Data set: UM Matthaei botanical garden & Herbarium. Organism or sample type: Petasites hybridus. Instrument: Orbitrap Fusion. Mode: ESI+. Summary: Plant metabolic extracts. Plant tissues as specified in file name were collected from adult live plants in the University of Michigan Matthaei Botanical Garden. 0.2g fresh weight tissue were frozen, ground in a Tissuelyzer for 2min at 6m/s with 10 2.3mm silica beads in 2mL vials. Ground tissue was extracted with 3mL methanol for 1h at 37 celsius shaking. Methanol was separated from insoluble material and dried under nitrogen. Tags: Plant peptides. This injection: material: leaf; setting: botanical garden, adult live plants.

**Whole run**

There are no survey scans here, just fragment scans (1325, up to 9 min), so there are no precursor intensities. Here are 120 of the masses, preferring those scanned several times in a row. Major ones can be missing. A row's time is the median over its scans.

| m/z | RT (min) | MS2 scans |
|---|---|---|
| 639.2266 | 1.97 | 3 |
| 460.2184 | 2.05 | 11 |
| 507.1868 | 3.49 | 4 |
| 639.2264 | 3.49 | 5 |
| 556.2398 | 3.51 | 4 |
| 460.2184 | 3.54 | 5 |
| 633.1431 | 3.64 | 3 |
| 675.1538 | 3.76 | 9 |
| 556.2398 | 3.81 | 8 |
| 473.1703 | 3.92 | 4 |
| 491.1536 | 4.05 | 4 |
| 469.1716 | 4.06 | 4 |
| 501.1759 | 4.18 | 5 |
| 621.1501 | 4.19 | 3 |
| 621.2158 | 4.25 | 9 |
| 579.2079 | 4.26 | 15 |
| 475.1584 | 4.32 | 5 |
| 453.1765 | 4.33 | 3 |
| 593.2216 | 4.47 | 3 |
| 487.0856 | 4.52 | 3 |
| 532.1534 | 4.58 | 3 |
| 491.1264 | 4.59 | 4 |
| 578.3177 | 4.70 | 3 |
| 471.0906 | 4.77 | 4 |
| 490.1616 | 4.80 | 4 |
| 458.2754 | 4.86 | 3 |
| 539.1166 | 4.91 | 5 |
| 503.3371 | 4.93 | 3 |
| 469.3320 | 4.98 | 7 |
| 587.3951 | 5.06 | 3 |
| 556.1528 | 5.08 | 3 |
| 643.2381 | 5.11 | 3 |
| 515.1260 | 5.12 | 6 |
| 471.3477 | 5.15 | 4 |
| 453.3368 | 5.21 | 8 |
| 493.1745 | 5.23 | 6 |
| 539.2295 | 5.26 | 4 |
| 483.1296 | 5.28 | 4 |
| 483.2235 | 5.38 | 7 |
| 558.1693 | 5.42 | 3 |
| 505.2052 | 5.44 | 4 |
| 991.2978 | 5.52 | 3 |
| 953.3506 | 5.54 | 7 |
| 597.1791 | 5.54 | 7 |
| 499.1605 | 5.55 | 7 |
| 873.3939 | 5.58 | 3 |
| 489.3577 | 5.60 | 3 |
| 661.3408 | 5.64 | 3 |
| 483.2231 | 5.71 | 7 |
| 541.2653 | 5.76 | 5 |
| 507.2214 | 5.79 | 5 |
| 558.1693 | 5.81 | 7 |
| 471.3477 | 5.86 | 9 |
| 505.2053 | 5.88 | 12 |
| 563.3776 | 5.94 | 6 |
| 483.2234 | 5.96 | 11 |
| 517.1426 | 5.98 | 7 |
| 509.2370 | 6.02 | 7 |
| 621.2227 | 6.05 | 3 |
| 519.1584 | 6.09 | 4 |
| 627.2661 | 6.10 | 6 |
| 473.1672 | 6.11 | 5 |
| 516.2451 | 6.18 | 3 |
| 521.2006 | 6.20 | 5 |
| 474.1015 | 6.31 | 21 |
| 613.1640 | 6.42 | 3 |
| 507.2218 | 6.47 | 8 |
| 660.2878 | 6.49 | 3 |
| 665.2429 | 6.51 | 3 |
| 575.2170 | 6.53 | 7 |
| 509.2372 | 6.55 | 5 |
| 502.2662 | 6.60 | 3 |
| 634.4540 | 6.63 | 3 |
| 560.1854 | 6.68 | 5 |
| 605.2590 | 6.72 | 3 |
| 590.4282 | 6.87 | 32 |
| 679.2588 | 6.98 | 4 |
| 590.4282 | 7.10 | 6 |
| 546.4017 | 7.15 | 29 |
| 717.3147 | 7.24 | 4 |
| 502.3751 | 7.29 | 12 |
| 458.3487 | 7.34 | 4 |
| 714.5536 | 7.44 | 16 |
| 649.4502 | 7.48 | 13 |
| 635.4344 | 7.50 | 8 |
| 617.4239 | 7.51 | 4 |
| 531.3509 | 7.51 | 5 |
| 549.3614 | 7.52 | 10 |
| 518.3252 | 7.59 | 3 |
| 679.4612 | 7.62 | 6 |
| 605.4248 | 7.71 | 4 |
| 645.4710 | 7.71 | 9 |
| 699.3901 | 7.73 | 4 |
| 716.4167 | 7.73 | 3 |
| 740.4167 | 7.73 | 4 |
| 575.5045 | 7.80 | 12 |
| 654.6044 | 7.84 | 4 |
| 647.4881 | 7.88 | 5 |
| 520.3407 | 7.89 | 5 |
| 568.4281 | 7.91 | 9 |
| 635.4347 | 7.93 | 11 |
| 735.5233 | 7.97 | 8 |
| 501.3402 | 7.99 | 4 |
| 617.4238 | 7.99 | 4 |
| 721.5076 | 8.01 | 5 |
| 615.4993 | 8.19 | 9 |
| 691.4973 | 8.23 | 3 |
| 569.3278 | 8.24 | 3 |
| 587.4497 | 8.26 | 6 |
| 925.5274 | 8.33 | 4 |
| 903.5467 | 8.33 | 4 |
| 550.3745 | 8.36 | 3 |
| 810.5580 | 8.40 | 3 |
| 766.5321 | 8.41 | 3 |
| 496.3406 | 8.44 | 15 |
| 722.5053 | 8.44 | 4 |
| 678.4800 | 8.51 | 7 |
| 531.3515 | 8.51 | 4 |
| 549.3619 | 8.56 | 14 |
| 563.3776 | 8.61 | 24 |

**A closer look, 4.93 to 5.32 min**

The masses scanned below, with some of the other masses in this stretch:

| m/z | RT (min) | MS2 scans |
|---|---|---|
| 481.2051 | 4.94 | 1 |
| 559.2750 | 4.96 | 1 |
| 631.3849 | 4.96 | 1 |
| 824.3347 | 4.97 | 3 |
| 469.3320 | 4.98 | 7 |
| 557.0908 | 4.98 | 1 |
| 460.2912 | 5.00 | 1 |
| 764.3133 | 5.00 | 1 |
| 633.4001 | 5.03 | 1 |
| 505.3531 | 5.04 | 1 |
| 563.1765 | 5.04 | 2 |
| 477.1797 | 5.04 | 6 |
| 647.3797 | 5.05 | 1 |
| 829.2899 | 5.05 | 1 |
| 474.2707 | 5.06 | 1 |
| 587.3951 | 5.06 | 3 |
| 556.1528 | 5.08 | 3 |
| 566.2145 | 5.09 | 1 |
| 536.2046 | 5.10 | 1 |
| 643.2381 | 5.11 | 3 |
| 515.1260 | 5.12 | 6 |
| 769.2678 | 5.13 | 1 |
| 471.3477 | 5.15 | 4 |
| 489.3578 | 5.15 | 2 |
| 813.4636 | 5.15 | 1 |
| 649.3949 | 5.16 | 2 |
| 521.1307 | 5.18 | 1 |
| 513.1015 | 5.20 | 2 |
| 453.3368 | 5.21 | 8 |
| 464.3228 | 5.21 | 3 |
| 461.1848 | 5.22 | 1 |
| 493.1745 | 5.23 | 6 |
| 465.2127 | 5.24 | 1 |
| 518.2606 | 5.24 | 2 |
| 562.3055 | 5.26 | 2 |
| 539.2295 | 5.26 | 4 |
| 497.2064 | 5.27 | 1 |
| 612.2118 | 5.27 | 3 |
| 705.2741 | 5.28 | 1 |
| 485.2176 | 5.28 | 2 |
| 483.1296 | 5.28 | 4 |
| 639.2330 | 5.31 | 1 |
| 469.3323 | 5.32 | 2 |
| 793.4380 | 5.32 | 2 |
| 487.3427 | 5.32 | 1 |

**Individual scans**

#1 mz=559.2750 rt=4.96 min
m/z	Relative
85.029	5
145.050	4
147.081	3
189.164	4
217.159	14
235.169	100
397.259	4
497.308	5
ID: Ion C27H43O12+, likely [M+H]+ of C27H42O12; structure open. (p = 0.89).
Peak formulas, by exact mass: m/z 397.259 C22H37O6+ | m/z 235.169 C15H23O2+ | m/z 217.159 C15H21O+ | m/z 189.164 C14H21+ | m/z 145.050 C6H9O4+ | m/z 85.029 C4H5O2+

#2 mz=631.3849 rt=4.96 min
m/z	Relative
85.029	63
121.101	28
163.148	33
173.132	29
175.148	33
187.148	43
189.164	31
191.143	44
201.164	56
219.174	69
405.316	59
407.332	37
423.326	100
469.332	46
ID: Ion C36H55O9+, likely [M+H]+ of C36H54O9; structure open. (p = 0.75).
Peak formulas, by exact mass: m/z 469.332 C30H45O4+ | m/z 423.326 C29H43O2+ | m/z 407.332 C29H43O+ | m/z 405.316 C29H41O+ | m/z 219.174 C15H23O+ | m/z 201.164 C15H21+ | m/z 191.143 C13H19O+ | m/z 189.164 C14H21+ | m/z 187.148 C14H19+ | m/z 175.148 C13H19+ | m/z 173.132 C13H17+ | m/z 163.148 C12H19+ | m/z 121.101 C9H13+ | m/z 85.029 C4H5O2+

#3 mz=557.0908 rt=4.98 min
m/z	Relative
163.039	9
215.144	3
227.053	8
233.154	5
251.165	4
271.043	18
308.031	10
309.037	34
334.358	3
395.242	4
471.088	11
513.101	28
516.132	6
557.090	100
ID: Ion C24H22NaO14+, likely [M+Na]+ of C24H22O14; structure open. (p = 0.96). Likely class: Flavonoids.
Peak formulas, by exact mass: m/z 557.090 C24H22NaO14+ (precursor) | m/z 513.101 C23H22NaO12+ | m/z 309.037 C15H10NaO6+ | m/z 308.031 C15H9NaO6+• | m/z 271.043 C9H12NaO8+ | m/z 227.053 C8H12NaO6+ | m/z 163.039 C9H7O3+
Chance of each structure for C24H22O14 [M+Na]+: UNII-Y21Y84KXUM, O=C(O)CC(=O)OCC1OC(Oc2c(-c3ccc(O)cc3)oc3cc(O)cc(O)c3c2=O)C(O)C(O)C1O, p=0.49 | O=C(O)CC(=O)OC1C(O)C(CO)OC(Oc2c(-c3ccc(O)cc3)oc3cc(O)cc(O)c3c2=O)C1O, p=0.13 | O=C(O)CC(=O)OC1C(CO)OC(Oc2c(-c3ccc(O)cc3)oc3cc(O)cc(O)c3c2=O)C(O)C1O, p=0.11 | none of these, p=0.27

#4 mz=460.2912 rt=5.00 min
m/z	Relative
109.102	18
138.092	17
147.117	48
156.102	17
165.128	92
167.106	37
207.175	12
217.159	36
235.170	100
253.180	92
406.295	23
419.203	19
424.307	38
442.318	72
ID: Ion C23H42NO8+, likely [M+NH4]+ of C23H38O8; structure open. A better scan would help confirm this. (p = 0.74).
Peak formulas, by exact mass: m/z 253.180 C15H25O3+ | m/z 235.170 C15H23O2+ | m/z 217.159 C15H21O+ | m/z 207.175 C14H23O+ | m/z 167.106 C10H15O2+ | m/z 165.128 C11H17O+ | m/z 156.102 C8H14NO2+ | m/z 147.117 C11H15+ | m/z 109.102 C8H13+

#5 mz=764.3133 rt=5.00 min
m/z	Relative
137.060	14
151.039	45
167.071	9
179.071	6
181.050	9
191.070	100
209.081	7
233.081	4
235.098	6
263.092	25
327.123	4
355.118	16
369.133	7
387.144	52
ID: [M+NH4]+ of C37H46O16; a weak lead is COc1cc(C2OC(c3cc(OC)c(OC(CO)C(O)c4ccc(OC5OC(CO)C(O)C(O)C5O)c(OC)c4)c(OC)c3)C3COCC23)ccc1O or something close to it. (p = 0.52).
Peak formulas, by exact mass: m/z 387.144 C21H23O7+ | m/z 369.133 C21H21O6+ | m/z 355.118 C20H19O6+ | m/z 263.092 C14H15O5+ | m/z 235.098 C13H15O4+ | m/z 209.081 C11H13O4+ | m/z 191.070 C11H11O3+ | m/z 181.050 C9H9O4+ | m/z 179.071 C10H11O3+ | m/z 167.071 C9H11O3+ | m/z 151.039 C8H7O3+ | m/z 137.060 C8H9O2+

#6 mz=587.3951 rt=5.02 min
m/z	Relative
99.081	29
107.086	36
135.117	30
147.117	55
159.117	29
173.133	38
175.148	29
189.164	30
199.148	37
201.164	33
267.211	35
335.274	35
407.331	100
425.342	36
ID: The ion is C35H55O7+. (p = 1.00).
Peak formulas, by exact mass: m/z 425.342 C29H45O2+ | m/z 407.331 C29H43O+ | m/z 335.274 C25H35+ | m/z 267.211 C20H27+ | m/z 201.164 C15H21+ | m/z 199.148 C15H19+ | m/z 189.164 C14H21+ | m/z 175.148 C13H19+ | m/z 173.133 C13H17+ | m/z 159.117 C12H15+ | m/z 147.117 C11H15+ | m/z 135.117 C10H15+ | m/z 107.086 C8H11+ | m/z 99.081 C6H11O+

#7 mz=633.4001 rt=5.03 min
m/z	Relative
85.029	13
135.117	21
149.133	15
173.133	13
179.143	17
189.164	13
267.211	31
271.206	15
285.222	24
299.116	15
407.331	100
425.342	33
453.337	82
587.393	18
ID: The ion is C36H57O9+. (p = 0.99).
Peak formulas, by exact mass: m/z 587.393 C35H55O7+ | m/z 453.337 C30H45O3+ | m/z 425.342 C29H45O2+ | m/z 407.331 C29H43O+ | m/z 285.222 C20H29O+ | m/z 271.206 C19H27O+ | m/z 267.211 C20H27+ | m/z 189.164 C14H21+ | m/z 179.143 C12H19O+ | m/z 173.133 C13H17+ | m/z 149.133 C11H17+ | m/z 135.117 C10H15+ | m/z 85.029 C4H5O2+

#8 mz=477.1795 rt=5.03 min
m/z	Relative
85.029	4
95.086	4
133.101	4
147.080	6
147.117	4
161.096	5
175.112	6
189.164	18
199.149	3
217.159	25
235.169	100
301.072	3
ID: Ion C21H33O10S+, likely [M+H]+ of C21H32O10S; structure open. (p = 0.72).
Peak formulas, by exact mass: m/z 235.169 C15H23O2+ | m/z 217.159 C15H21O+ | m/z 189.164 C14H21+ | m/z 175.112 C12H15O+ | m/z 161.096 C11H13O+ | m/z 147.080 C10H11O+ | m/z 85.029 C4H5O2+

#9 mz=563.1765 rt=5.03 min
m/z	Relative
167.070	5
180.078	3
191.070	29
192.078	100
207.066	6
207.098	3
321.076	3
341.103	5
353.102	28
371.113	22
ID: Ion C27H31O13+, likely [M+H]+ of C27H30O13; structure open. (p = 0.92).
Peak formulas, by exact mass: m/z 371.113 C20H19O7+ | m/z 353.102 C20H17O6+ | m/z 341.103 C19H17O6+ | m/z 207.066 C11H11O4+ | m/z 192.078 C11H12O3+• | m/z 191.070 C11H11O3+ | m/z 167.070 C9H11O3+

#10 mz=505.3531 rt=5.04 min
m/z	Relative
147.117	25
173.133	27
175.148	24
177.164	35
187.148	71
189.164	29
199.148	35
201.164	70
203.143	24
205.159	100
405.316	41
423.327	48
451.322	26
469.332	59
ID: Ion C30H49O6+, likely [M+H]+ of C30H48O6; structure open. (p = 0.99).
Peak formulas, by exact mass: m/z 469.332 C30H45O4+ | m/z 451.322 C30H43O3+ | m/z 423.327 C29H43O2+ | m/z 405.316 C29H41O+ | m/z 205.159 C14H21O+ | m/z 203.143 C14H19O+ | m/z 201.164 C15H21+ | m/z 199.148 C15H19+ | m/z 189.164 C14H21+ | m/z 187.148 C14H19+ | m/z 177.164 C13H21+ | m/z 175.148 C13H19+ | m/z 173.133 C13H17+ | m/z 147.117 C11H15+
Chance of each structure for C30H48O6 [M+H]+: Myrianthic acid, CC1CCC2(C(=O)O)CCC3(C)C(=CCC4C5(C)CC(O)C(O)C(C)(CO)C5CCC43C)C2C1(C)O, p=0.15 | Arjungenin, CC1(C)CCC2(C(=O)O)CCC3(C)C(=CCC4C5(C)CC(O)C(O)C(C)(CO)C5CCC43C)C2C1O, p=0.10 | 1,2,3,19-Tetrahydroxyurs-12-en-28-oic acid, CC1CCC2(C(=O)O)CCC3(C)C(=CCC4C5(C)C(O)C(O)C(O)C(C)(C)C5CCC43C)C2C1(C)O, p=0.04 | none of these, p=0.71

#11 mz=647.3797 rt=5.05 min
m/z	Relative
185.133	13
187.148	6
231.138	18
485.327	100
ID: Ion C36H55O10+, likely [M+H]+ of C36H54O10; structure open. (p = 0.91).
Peak formulas, by exact mass: m/z 485.327 C30H45O5+ | m/z 231.138 C15H19O2+ | m/z 187.148 C14H19+ | m/z 185.133 C14H17+

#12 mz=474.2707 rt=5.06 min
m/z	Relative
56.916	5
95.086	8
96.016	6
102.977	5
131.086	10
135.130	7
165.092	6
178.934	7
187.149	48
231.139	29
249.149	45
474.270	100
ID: Best ion formula, uncertain: C23H40NO9+. A better scan would help confirm this. (p = 0.82).
Peak formulas, by exact mass: m/z 474.270 C23H40NO9+ (precursor) | m/z 249.149 C15H21O3+ | m/z 231.139 C15H19O2+ | m/z 187.149 C14H19+ | m/z 165.092 C10H13O2+ | m/z 131.086 C10H11+ | m/z 95.086 C7H11+

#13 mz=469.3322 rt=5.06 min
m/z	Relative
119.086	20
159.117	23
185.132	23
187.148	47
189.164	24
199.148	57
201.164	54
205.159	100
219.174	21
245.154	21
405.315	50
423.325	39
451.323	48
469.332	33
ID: Comes out with scan 10, and the two masses fit one molecule, C30H48O6, as [M+H]+ there and [M+H-2H2O]+ here. That would make the ion C30H45O4+.
Peak formulas, by exact mass: m/z 469.332 C30H45O4+ (precursor) | m/z 451.323 C30H43O3+ | m/z 423.325 C29H43O2+ | m/z 405.315 C29H41O+ | m/z 245.154 C16H21O2+ | m/z 205.159 C14H21O+ | m/z 201.164 C15H21+ | m/z 199.148 C15H19+ | m/z 189.164 C14H21+ | m/z 187.148 C14H19+ | m/z 185.132 C14H17+ | m/z 159.117 C12H15+ | m/z 119.086 C9H11+

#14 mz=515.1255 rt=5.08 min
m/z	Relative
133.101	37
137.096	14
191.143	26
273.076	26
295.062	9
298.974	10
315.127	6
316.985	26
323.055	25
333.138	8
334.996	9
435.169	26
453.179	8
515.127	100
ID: Neutral losses: SO3 to 435.169. Low-mass fragments fit 137.096 C9H13O+, 133.101 C10H13+. Formula: undetermined. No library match.

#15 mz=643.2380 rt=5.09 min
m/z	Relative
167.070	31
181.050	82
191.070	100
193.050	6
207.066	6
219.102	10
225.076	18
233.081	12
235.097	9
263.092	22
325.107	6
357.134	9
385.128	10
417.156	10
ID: Level 2: HDPP-syringaresinol | C33H38O13 | [M+H]+ | COc1cc(C(=O)C(CO)Oc2c(OC)cc(C3OCC4C(c5cc(OC)c(O)c(OC)c5)OCC34)cc2OC)cc(OC)c1O.
Peak formulas, by exact mass: m/z 417.156 C22H25O8+ | m/z 385.128 C21H21O7+ | m/z 357.134 C20H21O6+ | m/z 325.107 C19H17O5+ | m/z 263.092 C14H15O5+ | m/z 235.097 C13H15O4+ | m/z 233.081 C13H13O4+ | m/z 225.076 C11H13O5+ (piece *C(CO)C(=O)c1cc(OC)c(O)c(OC)c1) | m/z 219.102 C13H15O3+ | m/z 207.066 C11H11O4+ | m/z 193.050 C10H9O4+ | m/z 191.070 C11H11O3+ | m/z 181.050 C9H9O4+ (piece *C(=O)c1cc(OC)c(O)c(OC)c1) | m/z 167.070 C9H11O3+

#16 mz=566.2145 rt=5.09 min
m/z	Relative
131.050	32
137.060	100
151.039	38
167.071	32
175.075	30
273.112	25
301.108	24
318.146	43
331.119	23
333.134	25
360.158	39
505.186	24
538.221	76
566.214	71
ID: Neutral losses: CO to 538.221. Tentative formulas, best first: C29H32N3O9+ 0.09. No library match.

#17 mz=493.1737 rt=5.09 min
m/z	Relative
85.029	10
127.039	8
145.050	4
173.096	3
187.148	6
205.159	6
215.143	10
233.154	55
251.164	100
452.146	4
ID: Ion C21H33O11S+, likely [M+H]+ of C21H32O11S; structure open. (p = 0.95). Likely class: Prenol lipids.
Peak formulas, by exact mass: m/z 251.164 C15H23O3+ | m/z 233.154 C15H21O2+ | m/z 215.143 C15H19O+ | m/z 205.159 C14H21O+ | m/z 187.148 C14H19+ | m/z 127.039 C6H7O3+ | m/z 85.029 C4H5O2+

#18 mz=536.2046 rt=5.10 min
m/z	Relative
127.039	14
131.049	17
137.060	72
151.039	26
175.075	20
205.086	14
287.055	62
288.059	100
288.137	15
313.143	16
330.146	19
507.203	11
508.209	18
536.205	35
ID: Neutral losses: CO to 508.209. Low-mass fragments fit 127.039 C6H7O3+. Tentative formulas, best first: C26H35NO9P+ 0.16. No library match.

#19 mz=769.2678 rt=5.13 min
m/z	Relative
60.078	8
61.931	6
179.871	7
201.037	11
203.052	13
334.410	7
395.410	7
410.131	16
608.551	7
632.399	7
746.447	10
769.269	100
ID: The ion is C37H46NaO16+. A better scan would help confirm this.

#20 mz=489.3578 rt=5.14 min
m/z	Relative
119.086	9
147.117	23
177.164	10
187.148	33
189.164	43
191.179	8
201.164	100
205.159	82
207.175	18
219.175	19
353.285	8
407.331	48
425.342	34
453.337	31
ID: [M+H]+ of C30H48O5. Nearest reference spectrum euscaphic acid, CC1CCC2(C(=O)O)CCC3(C)C(=CCC4C5(C)CC(O)C(O)C(C)(C)C5CCC43C)C2C1(C)O; the fit is partial, so an isomer is as likely. Could also be uncaric acid (CC1CCC2(C(=O)O)CCC3(C)C(=CCC4C5(C)CCC(O)C(C)(C)C5C(O)CC43C)C2C1(C)O).
Peak formulas, by exact mass: m/z 453.337 C30H45O3+ | m/z 425.342 C29H45O2+ | m/z 407.331 C29H43O+ | m/z 219.175 C15H23O+ | m/z 207.175 C14H23O+ | m/z 205.159 C14H21O+ | m/z 201.164 C15H21+ | m/z 191.179 C14H23+ | m/z 189.164 C14H21+ | m/z 187.148 C14H19+ | m/z 177.164 C13H21+ | m/z 147.117 C11H15+ | m/z 119.086 C9H11+

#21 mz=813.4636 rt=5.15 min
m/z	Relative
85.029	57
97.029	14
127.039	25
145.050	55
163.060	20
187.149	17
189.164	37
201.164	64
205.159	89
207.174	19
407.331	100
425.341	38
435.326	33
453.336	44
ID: [M+H]+ of C42H68O15; a weak lead is CC1(C)CCC2(C(=O)OC3OC(COC4OC(CO)C(O)C(O)C4O)C(O)C(O)C3O)CCC3(C)C(=CCC4C5(C)CC(O)C(O)C(C)(C)C5CCC43C)C2C1O or something close to it. (p = 0.52).
Peak formulas, by exact mass: m/z 453.336 C30H45O3+ | m/z 435.326 C30H43O2+ | m/z 425.341 C29H45O2+ | m/z 407.331 C29H43O+ | m/z 207.174 C14H23O+ | m/z 205.159 C14H21O+ | m/z 201.164 C15H21+ | m/z 189.164 C14H21+ | m/z 187.149 C14H19+ | m/z 163.060 C6H11O5+ | m/z 145.050 C6H9O4+ | m/z 127.039 C6H7O3+ | m/z 97.029 C5H5O2+ | m/z 85.029 C4H5O2+

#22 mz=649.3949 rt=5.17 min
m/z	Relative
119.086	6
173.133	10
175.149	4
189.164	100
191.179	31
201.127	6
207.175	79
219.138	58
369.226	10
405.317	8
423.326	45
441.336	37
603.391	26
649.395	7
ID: Ion C36H57O10+, likely [M+H]+ of C36H56O10; structure open. (p = 0.94).
Peak formulas, by exact mass: m/z 649.395 C36H57O10+ (precursor) | m/z 603.391 C35H55O8+ | m/z 441.336 C29H45O3+ | m/z 423.326 C29H43O2+ | m/z 405.317 C29H41O+ | m/z 219.138 C14H19O2+ | m/z 207.175 C14H23O+ | m/z 201.127 C14H17O+ | m/z 191.179 C14H23+ | m/z 189.164 C14H21+ | m/z 175.149 C13H19+ | m/z 173.133 C13H17+ | m/z 119.086 C9H11+

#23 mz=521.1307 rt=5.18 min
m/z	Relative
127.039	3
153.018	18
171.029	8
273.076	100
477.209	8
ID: Ion C24H25O13+, likely [M+H]+ of C24H24O13; structure open. (p = 0.96).
Peak formulas, by exact mass: m/z 273.076 C15H13O5+ | m/z 171.029 C7H7O5+ | m/z 153.018 C7H5O4+
Chance of each structure for C24H24O13 [M+H]+: O=C(O)CC(=O)OCC1OC(Oc2cc(O)c3c(c2)OC(c2ccc(O)cc2)CC3=O)C(O)C(O)C1O, p=0.48 | O=C(O)CC(=O)OCC1OC(Oc2ccc(C3CC(=O)c4c(O)cc(O)cc4O3)cc2)C(O)C(O)C1O (in silico), p=0.04 | none of these, p=0.48

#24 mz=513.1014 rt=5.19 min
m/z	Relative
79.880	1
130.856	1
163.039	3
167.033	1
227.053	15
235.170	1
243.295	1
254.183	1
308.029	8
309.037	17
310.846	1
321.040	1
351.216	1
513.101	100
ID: [M+Na]+ of C23H22O12; probably kaempferol-O-acetylhexoside, CC(=O)OCC1OC(Oc2c(-c3ccc(O)cc3)oc3cc(O)cc(O)c3c2=O)C(O)C(O)C1O or a near isomer. (p = 0.84).
Peak formulas, by exact mass: m/z 513.101 C23H22NaO12+ (precursor) | m/z 309.037 C15H10NaO6+ | m/z 308.029 C15H9NaO6+• | m/z 227.053 C8H12NaO6+ | m/z 163.039 C9H7O3+
Chance of each structure for C23H22O12 [M+Na]+: kaempferol-O-acetylhexoside, CC(=O)OCC1OC(Oc2c(-c3ccc(O)cc3)oc3cc(O)cc(O)c3c2=O)C(O)C(O)C1O, p=0.40 | CC(=O)C(O)C1OC(Oc2c(-c3ccc(O)cc3)oc3cc(O)cc(O)c3c2=O)C(O)C(O)C1O, p=0.03 | none of these, p=0.57

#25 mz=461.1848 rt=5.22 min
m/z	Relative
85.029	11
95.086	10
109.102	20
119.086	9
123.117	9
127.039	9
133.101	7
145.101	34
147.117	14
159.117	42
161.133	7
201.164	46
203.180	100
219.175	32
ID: Best ion formula, uncertain: C21H33O9S+. (p = 0.51).
Peak formulas, by exact mass: m/z 219.175 C15H23O+ | m/z 203.180 C15H23+ | m/z 201.164 C15H21+ | m/z 161.133 C12H17+ | m/z 159.117 C12H15+ | m/z 147.117 C11H15+ | m/z 145.101 C11H13+ | m/z 133.101 C10H13+ | m/z 127.039 C6H7O3+ | m/z 123.117 C9H15+ | m/z 119.086 C9H11+ | m/z 109.102 C8H13+ | m/z 95.086 C7H11+ | m/z 85.029 C4H5O2+

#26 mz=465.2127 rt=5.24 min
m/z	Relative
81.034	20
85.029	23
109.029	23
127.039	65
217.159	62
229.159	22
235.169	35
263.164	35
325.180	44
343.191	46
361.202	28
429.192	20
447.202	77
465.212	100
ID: The ion is C24H33O9+. (p = 0.92).
Peak formulas, by exact mass: m/z 465.212 C24H33O9+ (precursor) | m/z 447.202 C24H31O8+ | m/z 429.192 C24H29O7+ | m/z 361.202 C21H29O5+ | m/z 343.191 C21H27O4+ | m/z 325.180 C21H25O3+ | m/z 263.164 C16H23O3+ | m/z 235.169 C15H23O2+ | m/z 229.159 C16H21O+ | m/z 217.159 C15H21O+ | m/z 127.039 C6H7O3+ | m/z 109.029 C6H5O2+ | m/z 85.029 C4H5O2+ | m/z 81.034 C5H5O+

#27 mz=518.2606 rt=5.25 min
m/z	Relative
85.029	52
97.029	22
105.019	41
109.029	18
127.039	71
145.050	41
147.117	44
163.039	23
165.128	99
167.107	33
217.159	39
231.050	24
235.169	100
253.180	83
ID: Ion C24H40NO11+, likely [M+NH4]+ of C24H36O11; structure open. (p = 0.98).
Peak formulas, by exact mass: m/z 253.180 C15H25O3+ | m/z 235.169 C15H23O2+ | m/z 231.050 C9H11O7+ | m/z 217.159 C15H21O+ | m/z 167.107 C10H15O2+ | m/z 165.128 C11H17O+ | m/z 163.039 C9H7O3+ | m/z 147.117 C11H15+ | m/z 145.050 C6H9O4+ | m/z 127.039 C6H7O3+ | m/z 109.029 C6H5O2+ | m/z 105.019 C3H5O4+ | m/z 97.029 C5H5O2+ | m/z 85.029 C4H5O2+

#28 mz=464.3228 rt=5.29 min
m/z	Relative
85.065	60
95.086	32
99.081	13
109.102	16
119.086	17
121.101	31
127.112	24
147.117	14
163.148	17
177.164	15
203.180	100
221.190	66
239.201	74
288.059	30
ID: Ion C23H46NO8+, likely [M+NH4]+ of C23H42O8; structure open. A better scan would help confirm this. (p = 0.75).
Peak formulas, by exact mass: m/z 239.201 C15H27O2+ | m/z 221.190 C15H25O+ | m/z 203.180 C15H23+ | m/z 177.164 C13H21+ | m/z 163.148 C12H19+ | m/z 147.117 C11H15+ | m/z 127.112 C8H15O+ | m/z 121.101 C9H13+ | m/z 119.086 C9H11+ | m/z 109.102 C8H13+ | m/z 99.081 C6H11O+ | m/z 95.086 C7H11+ | m/z 85.065 C5H9O+

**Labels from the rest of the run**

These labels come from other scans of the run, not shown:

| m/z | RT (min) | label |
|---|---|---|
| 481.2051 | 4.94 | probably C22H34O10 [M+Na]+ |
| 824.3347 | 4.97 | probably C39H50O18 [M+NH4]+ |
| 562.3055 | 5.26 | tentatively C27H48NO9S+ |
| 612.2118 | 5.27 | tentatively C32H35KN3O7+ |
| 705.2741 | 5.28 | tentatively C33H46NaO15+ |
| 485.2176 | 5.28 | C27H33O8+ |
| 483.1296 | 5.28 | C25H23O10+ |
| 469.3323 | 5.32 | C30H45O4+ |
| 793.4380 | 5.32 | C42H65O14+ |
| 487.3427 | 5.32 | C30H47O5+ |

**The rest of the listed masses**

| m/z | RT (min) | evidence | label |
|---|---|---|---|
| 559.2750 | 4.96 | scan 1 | probably C27H42O12 [M+H]+ |
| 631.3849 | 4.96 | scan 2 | probably C36H54O9 [M+H]+ |
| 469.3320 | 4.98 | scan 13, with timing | probably [M+H-2H2O]+ of the molecule that gives 505.3531 (C30H48O6) |
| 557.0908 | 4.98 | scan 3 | probably C24H22O14 [M+Na]+ |
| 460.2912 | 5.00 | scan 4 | probably C23H38O8 [M+NH4]+ |
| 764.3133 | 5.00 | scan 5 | tentatively COc1cc(C2OC(c3cc(OC)c(OC(CO)C(O)c4ccc(OC5OC(CO)C(O)C(O)C5O)c(OC)c4)c(OC)c3)C3COCC23)ccc1O or an isomer, C37H46O16 [M+NH4]+ |
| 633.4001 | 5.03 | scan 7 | C36H57O9+ |
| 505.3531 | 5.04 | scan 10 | probably C30H48O6 [M+H]+ |
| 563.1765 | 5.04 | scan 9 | probably C27H30O13 [M+H]+ |
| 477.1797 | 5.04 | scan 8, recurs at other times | probably C21H32O10S [M+H]+ (perhaps background, or a peak's tail) |
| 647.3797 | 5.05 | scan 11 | probably C36H54O10 [M+H]+ |
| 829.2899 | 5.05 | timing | probably [M+Na]+ of the molecule that gives 824.3347 (C39H50O18) |
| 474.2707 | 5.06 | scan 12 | tentatively C23H40NO9+ |
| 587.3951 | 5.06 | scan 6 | C35H55O7+ |
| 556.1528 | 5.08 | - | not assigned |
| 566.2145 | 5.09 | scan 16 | not assigned |
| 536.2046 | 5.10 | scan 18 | not assigned |
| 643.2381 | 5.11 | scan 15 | putatively HDPP-syringaresinol, C33H38O13 [M+H]+ |
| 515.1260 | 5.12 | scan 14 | not assigned |
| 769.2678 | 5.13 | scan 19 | probably C37H46NaO16+ |
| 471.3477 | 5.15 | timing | probably [M+H-H2O]+ of the molecule that gives 489.3578 (tentatively euscaphic acid or an isomer) |
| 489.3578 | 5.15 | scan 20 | tentatively euscaphic acid or an isomer, C30H48O5 [M+H]+ |
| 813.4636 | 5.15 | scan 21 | tentatively CC1(C)CCC2(C(=O)OC3OC(COC4OC(CO)C(O)C(O)C4O)C(O)C(O)C3O)CCC3(C)C(=CCC4C5(C)CC(O)C(O)C(C)(C)C5CCC43C)C2C1O or an isomer, C42H68O15 [M+H]+ |
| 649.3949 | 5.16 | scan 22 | probably C36H56O10 [M+H]+ |
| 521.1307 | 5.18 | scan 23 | probably C24H24O13 [M+H]+ |
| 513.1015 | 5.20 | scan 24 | likely kaempferol-O-acetylhexoside or an isomer, C23H22O12 [M+Na]+ |
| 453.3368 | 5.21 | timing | probably [M+H-2H2O]+ of the molecule that gives 489.3578 (tentatively euscaphic acid or an isomer) |
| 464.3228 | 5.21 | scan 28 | probably C23H42O8 [M+NH4]+ |
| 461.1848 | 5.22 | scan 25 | tentatively C21H33O9S+ |
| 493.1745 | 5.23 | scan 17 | probably C21H32O11S [M+H]+ |
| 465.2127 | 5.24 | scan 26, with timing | probably [M+H-2H2O]+ of the molecule that gives 518.2606 (C24H36O11) |
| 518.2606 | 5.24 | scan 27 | probably C24H36O11 [M+NH4]+ |
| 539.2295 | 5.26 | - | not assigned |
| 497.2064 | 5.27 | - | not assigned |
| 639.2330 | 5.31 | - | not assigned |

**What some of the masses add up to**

- At 4.97 min, 2 masses probably come from one molecule, C39H50O18: 824.3347 [M+NH4]+ and 829.2899 [M+Na]+.
- At 5.04 min, 2 masses probably come from one molecule, C30H48O6: 505.3531 [M+H]+ and 469.3320 [M+H-2H2O]+.
- At 5.15 min, 3 masses probably come from one molecule, tentatively euscaphic acid or an isomer (C30H48O5): 489.3578 [M+H]+, 471.3477 [M+H-H2O]+ and 453.3368 [M+H-2H2O]+.
- At 5.24 min, 2 masses probably come from one molecule, C24H36O11: 518.2606 [M+NH4]+ and 465.2127 [M+H-2H2O]+.